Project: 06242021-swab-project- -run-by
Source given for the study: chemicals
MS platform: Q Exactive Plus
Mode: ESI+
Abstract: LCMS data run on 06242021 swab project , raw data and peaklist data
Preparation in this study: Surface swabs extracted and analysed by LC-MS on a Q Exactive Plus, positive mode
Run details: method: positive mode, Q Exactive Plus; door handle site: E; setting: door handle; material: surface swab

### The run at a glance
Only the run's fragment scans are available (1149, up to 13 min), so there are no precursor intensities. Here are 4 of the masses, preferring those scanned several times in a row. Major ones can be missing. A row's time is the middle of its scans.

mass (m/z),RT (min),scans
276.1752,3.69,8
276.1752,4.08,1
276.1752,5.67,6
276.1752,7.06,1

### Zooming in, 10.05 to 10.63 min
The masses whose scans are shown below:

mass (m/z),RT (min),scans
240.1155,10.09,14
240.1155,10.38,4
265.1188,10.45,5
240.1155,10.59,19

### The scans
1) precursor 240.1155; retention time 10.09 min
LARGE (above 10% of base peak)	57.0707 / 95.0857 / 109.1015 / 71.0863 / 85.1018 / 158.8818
Tentative composition C13H19ClNO+.
Peaks:
  m/z 57.0707 C4H9+
  m/z 71.0863 C5H11+
  m/z 85.1018 C6H13+
  m/z 95.0857 C7H11+
  m/z 109.1015 C8H13+

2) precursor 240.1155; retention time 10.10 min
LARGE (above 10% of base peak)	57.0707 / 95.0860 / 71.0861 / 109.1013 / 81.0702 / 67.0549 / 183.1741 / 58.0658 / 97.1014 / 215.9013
Tentative composition C13H19ClNO+.
Peaks:
  m/z 57.0707 C4H9+
  m/z 58.0658 C3H8N+
  m/z 67.0549 C5H7+
  m/z 71.0861 C5H11+
  m/z 81.0702 C6H9+
  m/z 95.0860 C7H11+
  m/z 97.1014 C7H13+
  m/z 109.1013 C8H13+

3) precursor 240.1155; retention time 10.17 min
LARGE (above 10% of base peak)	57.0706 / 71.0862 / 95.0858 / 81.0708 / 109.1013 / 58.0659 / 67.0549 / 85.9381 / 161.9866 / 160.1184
Tentative composition C13H19ClNO+.
Peaks:
  m/z 57.0706 C4H9+
  m/z 58.0659 C3H8N+
  m/z 67.0549 C5H7+
  m/z 71.0862 C5H11+
  m/z 81.0708 C6H9+
  m/z 95.0858 C7H11+
  m/z 109.1013 C8H13+

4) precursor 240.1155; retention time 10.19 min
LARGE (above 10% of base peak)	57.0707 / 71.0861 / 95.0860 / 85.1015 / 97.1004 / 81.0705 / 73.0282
Tentative composition C13H19ClNO+.
Peaks:
  m/z 57.0707 C4H9+
  m/z 71.0861 C5H11+
  m/z 81.0705 C6H9+
  m/z 85.1015 C6H13+
  m/z 95.0860 C7H11+
  m/z 97.1004 C7H13+

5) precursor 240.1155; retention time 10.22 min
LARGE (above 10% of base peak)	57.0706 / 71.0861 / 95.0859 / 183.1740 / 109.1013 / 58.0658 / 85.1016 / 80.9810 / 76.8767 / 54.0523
Tentative composition C13H19ClNO+.
Peaks:
  m/z 57.0706 C4H9+
  m/z 58.0658 C3H8N+
  m/z 71.0861 C5H11+
  m/z 85.1016 C6H13+
  m/z 95.0859 C7H11+
  m/z 109.1013 C8H13+

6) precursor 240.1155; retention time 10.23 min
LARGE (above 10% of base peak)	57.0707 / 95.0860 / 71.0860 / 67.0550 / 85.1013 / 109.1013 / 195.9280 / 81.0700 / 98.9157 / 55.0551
Tentative composition C13H19ClNO+. A better scan would help confirm this.
Peaks:
  m/z 55.0551 C4H7+
  m/z 57.0707 C4H9+
  m/z 67.0550 C5H7+
  m/z 71.0860 C5H11+
  m/z 81.0700 C6H9+
  m/z 85.1013 C6H13+
  m/z 95.0860 C7H11+
  m/z 109.1013 C8H13+

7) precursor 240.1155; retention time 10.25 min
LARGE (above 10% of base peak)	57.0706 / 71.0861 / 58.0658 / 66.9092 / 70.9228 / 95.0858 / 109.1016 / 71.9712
Tentative composition C13H19ClNO+.
Peaks:
  m/z 57.0706 C4H9+
  m/z 58.0658 C3H8N+
  m/z 71.0861 C5H11+
  m/z 95.0858 C7H11+
  m/z 109.1016 C8H13+

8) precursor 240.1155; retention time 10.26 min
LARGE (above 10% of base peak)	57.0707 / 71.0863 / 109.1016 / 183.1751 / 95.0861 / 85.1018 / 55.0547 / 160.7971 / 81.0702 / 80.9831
Tentative composition C13H19ClNO+.
Peaks:
  m/z 55.0547 C4H7+
  m/z 57.0707 C4H9+
  m/z 71.0863 C5H11+
  m/z 81.0702 C6H9+
  m/z 85.1018 C6H13+
  m/z 95.0861 C7H11+
  m/z 109.1016 C8H13+

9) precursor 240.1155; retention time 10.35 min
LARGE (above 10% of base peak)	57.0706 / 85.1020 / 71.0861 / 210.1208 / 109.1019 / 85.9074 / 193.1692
Tentative composition C13H19ClNO+.
Peaks:
  m/z 57.0706 C4H9+
  m/z 71.0861 C5H11+
  m/z 85.1020 C6H13+
  m/z 109.1019 C8H13+

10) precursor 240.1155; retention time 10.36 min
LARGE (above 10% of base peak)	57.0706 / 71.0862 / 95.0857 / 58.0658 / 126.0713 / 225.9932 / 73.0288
Tentative composition C13H19ClNO+.
Peaks:
  m/z 57.0706 C4H9+
  m/z 58.0658 C3H8N+
  m/z 71.0862 C5H11+
  m/z 95.0857 C7H11+

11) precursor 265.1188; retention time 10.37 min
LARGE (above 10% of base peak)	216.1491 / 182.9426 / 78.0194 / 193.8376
Tentative composition C13H17N2O4+. A better scan would help confirm this.

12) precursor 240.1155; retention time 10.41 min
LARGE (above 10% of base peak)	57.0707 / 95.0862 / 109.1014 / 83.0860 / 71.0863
Tentative composition C13H19ClNO+.
Peaks:
  m/z 57.0707 C4H9+
  m/z 71.0863 C5H11+
  m/z 83.0860 C6H11+
  m/z 95.0862 C7H11+
  m/z 109.1014 C8H13+

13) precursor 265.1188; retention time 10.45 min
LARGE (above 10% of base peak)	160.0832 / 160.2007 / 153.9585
Tentative composition C13H17N2O4+. A better scan would help confirm this.

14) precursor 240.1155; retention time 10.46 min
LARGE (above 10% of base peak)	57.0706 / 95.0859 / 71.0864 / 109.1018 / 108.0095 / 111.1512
Tentative composition C13H19ClNO+.
Peaks:
  m/z 57.0706 C4H9+
  m/z 71.0864 C5H11+
  m/z 95.0859 C7H11+
  m/z 109.1018 C8H13+

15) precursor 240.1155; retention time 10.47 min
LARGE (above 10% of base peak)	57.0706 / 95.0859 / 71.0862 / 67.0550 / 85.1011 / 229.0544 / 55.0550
Tentative composition C13H19ClNO+.
Peaks:
  m/z 55.0550 C4H7+
  m/z 57.0706 C4H9+
  m/z 67.0550 C5H7+
  m/z 71.0862 C5H11+
  m/z 85.1011 C6H13+
  m/z 95.0859 C7H11+

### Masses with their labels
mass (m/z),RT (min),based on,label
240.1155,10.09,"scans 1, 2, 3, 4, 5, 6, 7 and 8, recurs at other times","tentatively C13H19ClNO+ (perhaps background, or a peak's tail)"
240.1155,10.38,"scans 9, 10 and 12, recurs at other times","tentatively C13H19ClNO+ (perhaps background, or a peak's tail)"
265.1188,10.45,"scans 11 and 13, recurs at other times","tentatively C13H17N2O4+ (perhaps background, or a peak's tail)"
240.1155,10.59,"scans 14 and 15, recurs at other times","tentatively C13H19ClNO+ (perhaps background, or a peak's tail)"